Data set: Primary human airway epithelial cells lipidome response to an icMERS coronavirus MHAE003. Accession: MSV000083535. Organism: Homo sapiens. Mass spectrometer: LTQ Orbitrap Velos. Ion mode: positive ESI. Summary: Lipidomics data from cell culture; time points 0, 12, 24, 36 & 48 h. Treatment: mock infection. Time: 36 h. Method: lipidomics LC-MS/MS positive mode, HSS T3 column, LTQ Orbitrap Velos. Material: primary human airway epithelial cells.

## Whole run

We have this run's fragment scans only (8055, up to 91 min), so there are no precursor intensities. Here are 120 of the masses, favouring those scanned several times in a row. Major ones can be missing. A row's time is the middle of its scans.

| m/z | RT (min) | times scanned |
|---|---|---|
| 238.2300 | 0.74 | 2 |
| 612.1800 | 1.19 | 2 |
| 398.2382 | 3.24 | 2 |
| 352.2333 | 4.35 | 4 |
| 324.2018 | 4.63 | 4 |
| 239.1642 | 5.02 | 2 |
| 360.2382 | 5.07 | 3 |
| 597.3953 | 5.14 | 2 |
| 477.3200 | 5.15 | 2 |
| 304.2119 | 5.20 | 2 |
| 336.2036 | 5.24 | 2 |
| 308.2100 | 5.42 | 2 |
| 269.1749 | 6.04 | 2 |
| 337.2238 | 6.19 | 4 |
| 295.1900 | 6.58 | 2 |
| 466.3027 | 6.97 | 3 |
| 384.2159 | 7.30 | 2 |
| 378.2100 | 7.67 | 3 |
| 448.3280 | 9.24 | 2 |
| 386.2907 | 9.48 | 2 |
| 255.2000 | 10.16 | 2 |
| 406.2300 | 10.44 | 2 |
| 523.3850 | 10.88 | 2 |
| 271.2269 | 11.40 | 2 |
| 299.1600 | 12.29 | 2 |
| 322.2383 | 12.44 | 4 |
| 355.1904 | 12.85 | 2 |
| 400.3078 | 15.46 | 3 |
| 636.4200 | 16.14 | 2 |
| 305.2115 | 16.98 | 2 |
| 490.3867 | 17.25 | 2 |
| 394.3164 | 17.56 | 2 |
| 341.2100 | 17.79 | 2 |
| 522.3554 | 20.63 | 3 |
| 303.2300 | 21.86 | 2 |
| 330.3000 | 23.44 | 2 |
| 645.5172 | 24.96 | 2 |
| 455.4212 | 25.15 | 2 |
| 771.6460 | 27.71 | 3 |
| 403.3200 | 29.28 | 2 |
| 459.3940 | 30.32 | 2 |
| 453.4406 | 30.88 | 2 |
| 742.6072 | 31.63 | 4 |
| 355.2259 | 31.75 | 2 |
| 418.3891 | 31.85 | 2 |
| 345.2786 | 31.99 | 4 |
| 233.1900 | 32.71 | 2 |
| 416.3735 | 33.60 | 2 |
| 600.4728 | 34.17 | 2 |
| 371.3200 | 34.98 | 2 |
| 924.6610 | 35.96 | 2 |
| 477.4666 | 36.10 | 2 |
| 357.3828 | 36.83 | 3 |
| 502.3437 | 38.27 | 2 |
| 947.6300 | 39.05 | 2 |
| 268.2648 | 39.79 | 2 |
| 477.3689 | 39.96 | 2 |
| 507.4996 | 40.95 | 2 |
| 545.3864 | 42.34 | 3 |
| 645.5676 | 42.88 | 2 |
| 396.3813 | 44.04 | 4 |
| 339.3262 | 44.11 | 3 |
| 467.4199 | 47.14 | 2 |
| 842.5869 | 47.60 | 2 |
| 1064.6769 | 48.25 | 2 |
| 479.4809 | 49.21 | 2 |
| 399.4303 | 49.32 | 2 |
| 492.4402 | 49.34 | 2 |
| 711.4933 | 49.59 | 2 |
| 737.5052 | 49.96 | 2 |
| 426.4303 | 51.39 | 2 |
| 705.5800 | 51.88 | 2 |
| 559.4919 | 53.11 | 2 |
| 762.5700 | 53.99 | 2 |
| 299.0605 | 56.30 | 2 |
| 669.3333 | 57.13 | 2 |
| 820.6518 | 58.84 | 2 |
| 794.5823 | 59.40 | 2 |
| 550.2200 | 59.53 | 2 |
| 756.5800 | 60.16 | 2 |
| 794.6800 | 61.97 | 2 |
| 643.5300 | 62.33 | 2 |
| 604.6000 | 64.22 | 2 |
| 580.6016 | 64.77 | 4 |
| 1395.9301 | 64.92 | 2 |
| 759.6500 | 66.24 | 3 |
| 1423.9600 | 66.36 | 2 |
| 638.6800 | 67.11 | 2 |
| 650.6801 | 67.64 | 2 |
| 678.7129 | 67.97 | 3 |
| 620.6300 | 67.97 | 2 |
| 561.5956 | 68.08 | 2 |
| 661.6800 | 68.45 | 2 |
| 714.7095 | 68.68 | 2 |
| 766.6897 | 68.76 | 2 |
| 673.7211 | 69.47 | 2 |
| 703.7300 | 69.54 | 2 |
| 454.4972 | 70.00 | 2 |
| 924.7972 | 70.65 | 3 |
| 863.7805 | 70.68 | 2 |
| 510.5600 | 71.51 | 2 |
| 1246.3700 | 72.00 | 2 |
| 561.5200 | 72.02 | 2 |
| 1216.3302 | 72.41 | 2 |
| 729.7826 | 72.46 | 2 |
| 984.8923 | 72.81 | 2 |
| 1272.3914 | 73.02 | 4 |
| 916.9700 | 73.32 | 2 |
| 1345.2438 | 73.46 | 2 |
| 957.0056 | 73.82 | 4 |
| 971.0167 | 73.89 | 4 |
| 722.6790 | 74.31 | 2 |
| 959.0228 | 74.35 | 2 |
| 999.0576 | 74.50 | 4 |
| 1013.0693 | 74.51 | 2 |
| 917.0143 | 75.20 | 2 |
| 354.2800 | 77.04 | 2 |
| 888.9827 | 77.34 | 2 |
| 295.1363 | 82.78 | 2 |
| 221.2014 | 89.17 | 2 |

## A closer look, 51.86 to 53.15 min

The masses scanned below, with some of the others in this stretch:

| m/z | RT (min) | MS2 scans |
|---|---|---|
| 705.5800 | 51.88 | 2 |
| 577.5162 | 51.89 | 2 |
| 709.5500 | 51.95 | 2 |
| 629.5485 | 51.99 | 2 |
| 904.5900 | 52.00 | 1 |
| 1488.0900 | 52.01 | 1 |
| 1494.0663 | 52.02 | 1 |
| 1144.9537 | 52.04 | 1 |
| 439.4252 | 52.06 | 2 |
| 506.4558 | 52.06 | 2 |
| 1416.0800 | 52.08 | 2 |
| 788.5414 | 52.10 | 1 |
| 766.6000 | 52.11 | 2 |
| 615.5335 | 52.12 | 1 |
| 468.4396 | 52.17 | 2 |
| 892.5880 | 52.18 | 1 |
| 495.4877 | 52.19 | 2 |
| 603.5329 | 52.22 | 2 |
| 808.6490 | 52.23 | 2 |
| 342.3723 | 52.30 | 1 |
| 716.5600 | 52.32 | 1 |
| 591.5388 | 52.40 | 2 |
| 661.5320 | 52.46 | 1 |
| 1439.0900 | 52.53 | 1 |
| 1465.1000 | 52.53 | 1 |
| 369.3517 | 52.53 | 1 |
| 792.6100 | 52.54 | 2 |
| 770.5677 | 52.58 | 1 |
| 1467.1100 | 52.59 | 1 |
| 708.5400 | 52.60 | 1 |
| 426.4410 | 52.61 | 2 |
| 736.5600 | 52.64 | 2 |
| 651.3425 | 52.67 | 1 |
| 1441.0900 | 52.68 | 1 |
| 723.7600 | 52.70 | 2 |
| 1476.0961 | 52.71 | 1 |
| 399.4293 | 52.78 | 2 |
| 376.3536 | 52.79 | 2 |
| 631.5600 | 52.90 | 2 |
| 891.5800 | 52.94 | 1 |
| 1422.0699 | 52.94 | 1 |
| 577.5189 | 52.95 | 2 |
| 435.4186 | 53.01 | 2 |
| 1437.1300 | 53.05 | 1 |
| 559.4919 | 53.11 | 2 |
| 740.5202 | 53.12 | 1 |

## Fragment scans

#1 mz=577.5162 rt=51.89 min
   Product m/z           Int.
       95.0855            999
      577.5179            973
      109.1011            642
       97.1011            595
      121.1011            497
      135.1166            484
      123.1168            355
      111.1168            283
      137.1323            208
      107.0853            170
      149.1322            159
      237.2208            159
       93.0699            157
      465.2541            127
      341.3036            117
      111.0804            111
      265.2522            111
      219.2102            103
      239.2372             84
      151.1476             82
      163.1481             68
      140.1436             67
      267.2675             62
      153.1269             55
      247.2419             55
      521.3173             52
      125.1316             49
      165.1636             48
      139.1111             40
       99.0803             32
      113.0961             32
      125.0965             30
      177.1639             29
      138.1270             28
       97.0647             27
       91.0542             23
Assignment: Ion formula C37H69O4+; adduct and structure open. Class: Glycerolipids.
Annotated peaks: 93.0699 = C7H9+ | 95.0855 = C7H11+ | 97.1011 = C7H13+ | 107.0853 = C8H11+ | 109.1011 = C8H13+ | 111.0804 = C7H11O+ | 111.1168 = C8H15+ | 121.1011 = C9H13+ | 123.1168 = C9H15+ | 125.1316 = C9H17+ | 135.1166 = C10H15+ | 137.1323 = C10H17+ | 149.1322 = C11H17+ | 151.1476 = C11H19+ | 153.1269 = C10H17O+ | 163.1481 = C12H19+ | 165.1636 = C12H21+ | 219.2102 = C16H27+ | 237.2208 = C16H29O+ | 239.2372 = C16H31O+ | 247.2419 = C18H31+ | 265.2522 = C18H33O+ | 267.2675 = C18H35O+ | 341.3036 = C21H41O3+ | 577.5179 = C37H69O4+ (precursor)

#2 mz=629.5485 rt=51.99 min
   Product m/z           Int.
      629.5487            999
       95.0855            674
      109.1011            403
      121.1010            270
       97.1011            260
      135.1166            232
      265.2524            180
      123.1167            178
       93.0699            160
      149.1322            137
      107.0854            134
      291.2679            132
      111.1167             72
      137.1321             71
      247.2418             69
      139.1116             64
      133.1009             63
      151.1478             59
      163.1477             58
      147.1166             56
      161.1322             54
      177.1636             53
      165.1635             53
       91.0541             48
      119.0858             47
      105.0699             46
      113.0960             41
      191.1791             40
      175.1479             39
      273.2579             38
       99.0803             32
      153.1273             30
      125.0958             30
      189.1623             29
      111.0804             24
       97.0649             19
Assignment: Tentative composition C41H73O4+.
Annotated peaks: 91.0541 = C7H7+ | 93.0699 = C7H9+ | 95.0855 = C7H11+ | 97.1011 = C7H13+ | 99.0803 = C6H11O+ | 105.0699 = C8H9+ | 107.0854 = C8H11+ | 109.1011 = C8H13+ | 111.1167 = C8H15+ | 113.0960 = C7H13O+ | 119.0858 = C9H11+ | 121.1010 = C9H13+ | 123.1167 = C9H15+ | 125.0958 = C8H13O+ | 133.1009 = C10H13+ | 135.1166 = C10H15+ | 137.1321 = C10H17+ | 139.1116 = C9H15O+ | 147.1166 = C11H15+ | 149.1322 = C11H17+ | 151.1478 = C11H19+ | 153.1273 = C10H17O+ | 161.1322 = C12H17+ | 163.1477 = C12H19+ | 165.1635 = C12H21+ | 175.1479 = C13H19+ | 177.1636 = C13H21+ | 189.1623 = C14H21+ | 191.1791 = C14H23+ | 247.2418 = C18H31+ | 265.2524 = C18H33O+ | 273.2579 = C20H33+ | 291.2679 = C20H35O+ | 629.5487 = C41H73O4+ (precursor)

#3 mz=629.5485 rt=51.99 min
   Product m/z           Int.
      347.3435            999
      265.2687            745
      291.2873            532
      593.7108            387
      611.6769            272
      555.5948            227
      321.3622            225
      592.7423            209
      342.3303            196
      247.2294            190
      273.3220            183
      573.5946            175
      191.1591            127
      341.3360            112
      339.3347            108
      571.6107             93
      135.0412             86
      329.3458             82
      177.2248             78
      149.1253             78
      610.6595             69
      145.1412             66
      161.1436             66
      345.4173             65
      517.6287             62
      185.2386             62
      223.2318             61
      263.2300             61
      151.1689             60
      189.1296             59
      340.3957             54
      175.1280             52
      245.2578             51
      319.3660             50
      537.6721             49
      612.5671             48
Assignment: Ion formula C41H73O4+; adduct and structure open. This scan alone may not settle the call. Some main peaks are unassigned, so the spectrum may be mixed.

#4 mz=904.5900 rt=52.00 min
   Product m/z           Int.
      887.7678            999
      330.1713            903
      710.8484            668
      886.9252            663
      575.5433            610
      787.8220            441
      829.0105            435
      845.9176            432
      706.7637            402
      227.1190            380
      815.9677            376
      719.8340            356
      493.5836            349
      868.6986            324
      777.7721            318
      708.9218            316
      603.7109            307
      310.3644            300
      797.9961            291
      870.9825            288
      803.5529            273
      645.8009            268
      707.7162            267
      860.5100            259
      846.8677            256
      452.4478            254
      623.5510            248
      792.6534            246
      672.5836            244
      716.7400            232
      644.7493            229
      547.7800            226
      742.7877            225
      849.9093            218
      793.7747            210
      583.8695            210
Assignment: Tentative composition C47H87NO13P+. Some main peaks are unassigned, so the spectrum may be mixed.

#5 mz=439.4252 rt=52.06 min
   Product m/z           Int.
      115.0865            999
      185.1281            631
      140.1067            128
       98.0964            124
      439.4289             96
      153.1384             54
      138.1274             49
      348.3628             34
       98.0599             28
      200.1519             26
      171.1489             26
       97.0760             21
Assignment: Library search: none. Tentative formulas, best first: C27H55N2O2+, score 0.75. If right, neutral C27H54N2O2, [M+H]+. Under C27H55N2O2+: fragments: 185.1281 C9H17N2O2+, 153.1384 C9H17N2+, 140.1067 C8H14NO+, 138.1274 C9H16N+, 115.0865 C5H11N2O+, 98.0964 C6H12N+.

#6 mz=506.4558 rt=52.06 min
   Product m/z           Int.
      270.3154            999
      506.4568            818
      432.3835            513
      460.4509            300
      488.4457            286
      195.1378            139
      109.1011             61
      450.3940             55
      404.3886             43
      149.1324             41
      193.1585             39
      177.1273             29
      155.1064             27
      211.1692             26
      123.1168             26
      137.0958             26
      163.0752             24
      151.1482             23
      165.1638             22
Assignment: Likely formula C32H59NO3 ([M+H]+, ion C32H60NO3+).
Annotated peaks: 109.1011 = C8H13+ | 149.1324 = C11H17+ | 195.1378 = C12H19O2+ | 270.3154 = C18H40N+ | 404.3886 = C27H50NO+ | 432.3835 = C28H50NO2+ (loss of C4H10O) | 450.3940 = C28H52NO3+ (loss of C4H8) | 460.4509 = C31H58NO+ (loss of CH2O2) | 488.4457 = C32H58NO2+ (loss of H2O) | 506.4568 = C32H60NO3+ (precursor)

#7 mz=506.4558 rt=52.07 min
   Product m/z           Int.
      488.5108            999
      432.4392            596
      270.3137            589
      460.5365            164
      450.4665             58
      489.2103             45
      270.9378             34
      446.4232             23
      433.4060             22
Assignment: Ion formula C32H60NO3+; adduct and structure open. This scan alone may not settle the call.

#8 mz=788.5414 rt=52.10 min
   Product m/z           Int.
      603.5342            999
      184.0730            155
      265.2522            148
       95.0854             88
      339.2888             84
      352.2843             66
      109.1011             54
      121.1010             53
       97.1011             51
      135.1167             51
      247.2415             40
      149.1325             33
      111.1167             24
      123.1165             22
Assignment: Level 3: PS 36:2 | C42H78NO10P | [M+H]+.
Annotated peaks: 95.0854 = C7H11+ | 97.1011 = C7H13+ | 109.1011 = C8H13+ | 121.1010 = C9H13+ | 135.1167 = C10H15+ | 247.2415 = C18H31+ | 265.2522 = C18H33O+ | 339.2888 = C21H39O3+ | 352.2843 = C21H38NO3+ | 603.5342 = C39H71O4+

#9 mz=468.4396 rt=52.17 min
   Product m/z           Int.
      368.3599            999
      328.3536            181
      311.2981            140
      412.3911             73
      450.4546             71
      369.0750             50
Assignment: Ion formula C29H58NO3+; adduct and structure open. This scan alone may not settle the call. Some main peaks are unassigned, so the spectrum may be mixed.

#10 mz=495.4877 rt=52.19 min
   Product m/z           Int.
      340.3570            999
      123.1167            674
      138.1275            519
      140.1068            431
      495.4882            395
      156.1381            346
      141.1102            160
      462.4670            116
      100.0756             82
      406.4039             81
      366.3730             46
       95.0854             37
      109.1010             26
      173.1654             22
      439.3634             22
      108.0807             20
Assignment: Likely formula C31H62N2O2 ([M+H]+, ion C31H63N2O2+).
Ranked candidates for C31H62N2O2 [M+H]+: CCCCCCCCCCCCCCCCCCCCCC(=O)NC1CC(C)(C)N(O)C(C)(C)C1 (in silico) (22%) | something else (78%)
Annotated peaks: 100.0756 = C5H10NO+ | 123.1167 = C9H15+ | 138.1275 = C9H16N+ | 140.1068 = C8H14NO+ | 156.1381 = C9H18NO+ | 340.3570 = C22H46NO+ | 366.3730 = C24H48NO+ | 406.4039 = C27H52NO+ (loss of C4H11NO) | 495.4882 = C31H63N2O2+ (precursor)

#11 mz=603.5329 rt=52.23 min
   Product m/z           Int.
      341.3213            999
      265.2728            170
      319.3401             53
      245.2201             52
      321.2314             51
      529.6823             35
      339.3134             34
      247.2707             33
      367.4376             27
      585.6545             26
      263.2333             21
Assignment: Tentative composition C39H71O4+.
Annotated peaks: 341.3213 = C25H41+

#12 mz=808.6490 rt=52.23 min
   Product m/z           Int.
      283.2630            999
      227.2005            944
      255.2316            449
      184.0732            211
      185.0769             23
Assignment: Likely CCCCCCCCCCCCCCCC(=O)OCCOCCOCCOCCOCCOCCOCCOCCOC(=O)CCCCCCCCCCC or a close isomer (C44H86O11, [M+NH4]+). Class: Glycerolipids.
Annotated peaks: 227.2005 = C14H27O2+ | 255.2316 = C16H31O2+ | 283.2630 = C18H35O2+

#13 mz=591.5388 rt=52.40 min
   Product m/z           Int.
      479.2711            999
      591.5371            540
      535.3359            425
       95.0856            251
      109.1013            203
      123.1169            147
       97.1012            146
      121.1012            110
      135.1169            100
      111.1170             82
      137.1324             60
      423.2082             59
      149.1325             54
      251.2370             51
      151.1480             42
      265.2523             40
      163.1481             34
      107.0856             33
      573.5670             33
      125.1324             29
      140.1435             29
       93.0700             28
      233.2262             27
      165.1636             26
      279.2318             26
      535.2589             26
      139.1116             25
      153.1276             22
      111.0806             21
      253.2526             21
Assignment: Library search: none. Formula: undetermined. Low-mass fragments fit 149.1325 C11H17+, 137.1324 C10H17+, 135.1169 C10H15+, 123.1169 C9H15+, 121.1012 C9H13+, 111.1170 C8H15+, 109.1013 C8H13+, 97.1012 C7H13+, 95.0856 C7H11+.

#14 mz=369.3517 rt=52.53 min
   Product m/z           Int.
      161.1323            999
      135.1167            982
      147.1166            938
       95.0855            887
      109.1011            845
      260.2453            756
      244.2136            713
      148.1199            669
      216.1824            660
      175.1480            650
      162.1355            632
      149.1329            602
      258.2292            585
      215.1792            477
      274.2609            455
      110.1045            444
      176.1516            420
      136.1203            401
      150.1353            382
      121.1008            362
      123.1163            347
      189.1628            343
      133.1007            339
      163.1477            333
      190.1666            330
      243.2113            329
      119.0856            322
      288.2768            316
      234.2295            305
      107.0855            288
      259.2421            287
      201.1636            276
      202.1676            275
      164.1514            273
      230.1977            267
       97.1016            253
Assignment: Ion formula C27H45+; adduct and structure open. Class: Steroids and steroid derivatives.
Ranked candidates: Cholesterol, CC(C)CCCC(C)C1CCC2C3CC=C4CC(O)CCC4(C)C3CCC12C as [M+H-H2O]+ (4%) | CC(C)CCCC(C)C1CCC2C3C(O)CC4=CCCCC4(C)C3CCC12C as [M+H-H2O]+ (3%) | 9,10-seco-5,7,10(19)-cholestatriene, C=C1CCCCC1=CC=C1CCCC2(C)C1CCC2C(C)CCCC(C)C as [M+H]+ (3%) | something else (90%)
Annotated peaks: 95.0855 = C7H11+ | 97.1016 = C7H13+ | 107.0855 = C8H11+ | 109.1011 = C8H13+ | 119.0856 = C9H11+ | 121.1008 = C9H13+ | 123.1163 = C9H15+ | 133.1007 = C10H13+ | 135.1167 = C10H15+ | 147.1166 = C11H15+ | 149.1329 = C11H17+ | 161.1323 = C12H17+ | 163.1477 = C12H19+ | 175.1480 = C13H19+ | 189.1628 = C14H21+ | 201.1636 = C15H21+ | 215.1792 = C16H23+ | 243.2113 = C18H27+ | 259.2421 = C19H31+

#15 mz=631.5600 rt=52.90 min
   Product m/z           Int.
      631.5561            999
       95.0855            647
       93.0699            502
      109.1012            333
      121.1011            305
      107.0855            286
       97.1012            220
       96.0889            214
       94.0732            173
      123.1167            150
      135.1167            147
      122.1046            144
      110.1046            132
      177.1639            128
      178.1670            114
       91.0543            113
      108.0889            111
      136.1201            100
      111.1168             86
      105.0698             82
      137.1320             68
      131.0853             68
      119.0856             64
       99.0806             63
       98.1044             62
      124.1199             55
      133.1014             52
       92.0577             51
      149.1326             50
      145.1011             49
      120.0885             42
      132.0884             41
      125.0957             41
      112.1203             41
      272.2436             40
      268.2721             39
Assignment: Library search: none. Tentative formulas, best first: C36H75N2O6+, score 0.79. Under C36H75N2O6+: assigned ions: 177.1639 C13H21+, 149.1326 C11H17+, 145.1011 C11H13+, 137.1320 C10H17+, 135.1167 C10H15+, 133.1014 C10H13+, 131.0853 C10H11+, 125.0957 C8H13O+, 123.1167 C9H15+, 121.1011 C9H13+, 119.0856 C9H11+, 111.1168 C8H15+, 109.1012 C8H13+, 107.0855 C8H11+, 105.0698 C8H9+, 99.0806 C6H11O+, 97.1012 C7H13+, 95.0855 C7H11+, 93.0699 C7H9+, 91.0543 C7H7+.

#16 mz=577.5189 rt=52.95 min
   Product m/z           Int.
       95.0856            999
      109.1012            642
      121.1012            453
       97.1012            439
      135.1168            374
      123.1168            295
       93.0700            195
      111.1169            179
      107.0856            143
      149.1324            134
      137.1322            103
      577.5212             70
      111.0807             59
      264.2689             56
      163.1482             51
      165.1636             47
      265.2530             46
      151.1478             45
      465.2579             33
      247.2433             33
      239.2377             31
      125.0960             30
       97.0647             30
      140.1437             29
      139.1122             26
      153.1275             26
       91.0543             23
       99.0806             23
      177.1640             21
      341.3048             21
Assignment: Ion formula C37H69O4+; adduct and structure open. Class: Glycerolipids.
Annotated peaks: 93.0700 = C7H9+ | 95.0856 = C7H11+ | 97.1012 = C7H13+ | 107.0856 = C8H11+ | 109.1012 = C8H13+ | 111.0807 = C7H11O+ | 111.1169 = C8H15+ | 121.1012 = C9H13+ | 123.1168 = C9H15+ | 135.1168 = C10H15+ | 137.1322 = C10H17+ | 149.1324 = C11H17+ | 151.1478 = C11H19+ | 163.1482 = C12H19+ | 165.1636 = C12H21+ | 265.2530 = C18H33O+ | 577.5212 = C37H69O4+ (precursor)

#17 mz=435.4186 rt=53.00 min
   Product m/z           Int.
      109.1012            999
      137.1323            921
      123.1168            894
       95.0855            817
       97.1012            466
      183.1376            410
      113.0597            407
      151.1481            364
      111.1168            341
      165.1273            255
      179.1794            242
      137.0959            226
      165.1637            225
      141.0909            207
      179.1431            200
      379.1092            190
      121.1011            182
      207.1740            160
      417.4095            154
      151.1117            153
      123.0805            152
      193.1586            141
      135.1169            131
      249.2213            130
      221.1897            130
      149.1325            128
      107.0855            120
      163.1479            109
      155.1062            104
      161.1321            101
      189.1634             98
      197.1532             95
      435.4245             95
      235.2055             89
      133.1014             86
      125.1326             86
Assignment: Ion formula C29H55O2+; adduct and structure open.
Annotated peaks: 95.0855 = C7H11+ | 97.1012 = C7H13+ | 107.0855 = C8H11+ | 109.1012 = C8H13+ | 111.1168 = C8H15+ | 113.0597 = C6H9O2+ | 121.1011 = C9H13+ | 123.0805 = C8H11O+ | 123.1168 = C9H15+ | 125.1326 = C9H17+ | 133.1014 = C10H13+ | 135.1169 = C10H15+ | 137.0959 = C9H13O+ | 137.1323 = C10H17+ | 141.0909 = C8H13O2+ | 149.1325 = C11H17+ | 151.1117 = C10H15O+ | 151.1481 = C11H19+ | 155.1062 = C9H15O2+ | 161.1321 = C12H17+ | 163.1479 = C12H19+ | 165.1273 = C11H17O+ | 165.1637 = C12H21+ | 179.1431 = C12H19O+ | 179.1794 = C13H23+ | 183.1376 = C11H19O2+ | 189.1634 = C14H21+ | 193.1586 = C13H21O+ | 197.1532 = C12H21O2+ | 207.1740 = C14H23O+ | 221.1897 = C15H25O+ | 235.2055 = C16H27O+ | 249.2213 = C17H29O+ | 417.4095 = C29H53O+ (loss of H2O) | 435.4245 = C29H55O2+ (precursor)

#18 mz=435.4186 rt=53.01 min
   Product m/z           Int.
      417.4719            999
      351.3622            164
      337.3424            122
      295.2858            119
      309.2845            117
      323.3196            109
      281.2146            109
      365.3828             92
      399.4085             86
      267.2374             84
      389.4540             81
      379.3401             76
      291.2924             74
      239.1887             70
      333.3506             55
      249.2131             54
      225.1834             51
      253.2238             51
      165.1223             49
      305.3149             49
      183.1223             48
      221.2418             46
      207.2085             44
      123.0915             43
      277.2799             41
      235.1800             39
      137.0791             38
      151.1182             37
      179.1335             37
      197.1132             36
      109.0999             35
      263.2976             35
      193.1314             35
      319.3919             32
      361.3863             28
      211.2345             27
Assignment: Ion formula C29H55O2+; adduct and structure open. This scan alone may not settle the call. Some main peaks are unassigned, so the spectrum may be mixed.

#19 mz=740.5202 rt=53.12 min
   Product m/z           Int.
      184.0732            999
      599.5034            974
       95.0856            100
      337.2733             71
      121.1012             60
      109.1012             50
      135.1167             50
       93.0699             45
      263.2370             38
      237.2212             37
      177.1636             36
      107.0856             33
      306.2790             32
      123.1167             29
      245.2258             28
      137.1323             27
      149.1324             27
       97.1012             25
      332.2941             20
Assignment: Ion formula C41H75NO8P+; adduct and structure open.
Annotated peaks: 93.0699 = C7H9+ | 95.0856 = C7H11+ | 109.1012 = C8H13+ | 121.1012 = C9H13+ | 135.1167 = C10H15+ | 184.0732 = C5H15NO4P+ | 337.2733 = C21H37O3+ | 599.5034 = C39H67O4+

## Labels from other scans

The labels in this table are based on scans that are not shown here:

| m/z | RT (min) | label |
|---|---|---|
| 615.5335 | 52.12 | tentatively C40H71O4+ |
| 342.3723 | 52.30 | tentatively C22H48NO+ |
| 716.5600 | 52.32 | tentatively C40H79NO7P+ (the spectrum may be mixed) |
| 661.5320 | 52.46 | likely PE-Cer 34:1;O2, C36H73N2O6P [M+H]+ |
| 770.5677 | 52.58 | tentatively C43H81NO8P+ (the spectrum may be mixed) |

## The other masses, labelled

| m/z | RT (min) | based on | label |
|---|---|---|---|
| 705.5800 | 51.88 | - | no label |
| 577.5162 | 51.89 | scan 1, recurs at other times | C37H69O4+ (perhaps background, or a peak's tail) |
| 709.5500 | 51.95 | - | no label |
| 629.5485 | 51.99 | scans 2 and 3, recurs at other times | tentatively C41H73O4+ (perhaps background, or a peak's tail) |
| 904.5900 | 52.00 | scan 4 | tentatively C47H87NO13P+ (the spectrum may be mixed) |
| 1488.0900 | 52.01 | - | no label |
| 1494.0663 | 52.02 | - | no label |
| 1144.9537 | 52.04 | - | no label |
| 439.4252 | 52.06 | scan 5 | no label |
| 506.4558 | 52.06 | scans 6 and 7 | probably C32H59NO3 [M+H]+ |
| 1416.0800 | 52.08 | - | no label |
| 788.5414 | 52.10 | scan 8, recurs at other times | PS 36:2, C42H78NO10P [M+H]+ (perhaps background, or a peak's tail) |
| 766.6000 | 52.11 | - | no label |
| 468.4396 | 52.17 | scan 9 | probably C29H58NO3+ (the spectrum may be mixed) |
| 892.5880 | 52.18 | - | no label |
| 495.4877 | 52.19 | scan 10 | probably C31H62N2O2 [M+H]+ |
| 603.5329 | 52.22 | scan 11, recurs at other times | tentatively C39H71O4+ (perhaps background, or a peak's tail) |
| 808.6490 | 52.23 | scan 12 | likely CCCCCCCCCCCCCCCC(=O)OCCOCCOCCOCCOCCOCCOCCOCCOC(=O)CCCCCCCCCCC or an isomer, C44H86O11 [M+NH4]+, usually a lab contaminant |
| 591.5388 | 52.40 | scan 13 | no label |
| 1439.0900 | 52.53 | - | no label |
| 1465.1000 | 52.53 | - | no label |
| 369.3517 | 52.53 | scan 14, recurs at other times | C27H45+ (perhaps background, or a peak's tail) |
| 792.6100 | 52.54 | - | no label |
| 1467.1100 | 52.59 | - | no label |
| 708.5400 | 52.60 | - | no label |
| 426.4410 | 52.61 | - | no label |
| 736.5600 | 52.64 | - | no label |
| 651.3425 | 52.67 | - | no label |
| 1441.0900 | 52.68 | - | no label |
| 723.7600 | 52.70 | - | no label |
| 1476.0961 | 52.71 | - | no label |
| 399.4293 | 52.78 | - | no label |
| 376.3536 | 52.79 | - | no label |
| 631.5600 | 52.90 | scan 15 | no label |
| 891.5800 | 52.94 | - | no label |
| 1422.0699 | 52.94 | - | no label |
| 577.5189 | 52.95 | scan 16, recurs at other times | C37H69O4+ (perhaps background, or a peak's tail) |
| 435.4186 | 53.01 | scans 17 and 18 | C29H55O2+ |
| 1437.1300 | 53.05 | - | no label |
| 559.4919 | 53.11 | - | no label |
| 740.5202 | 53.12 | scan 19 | C41H75NO8P+ |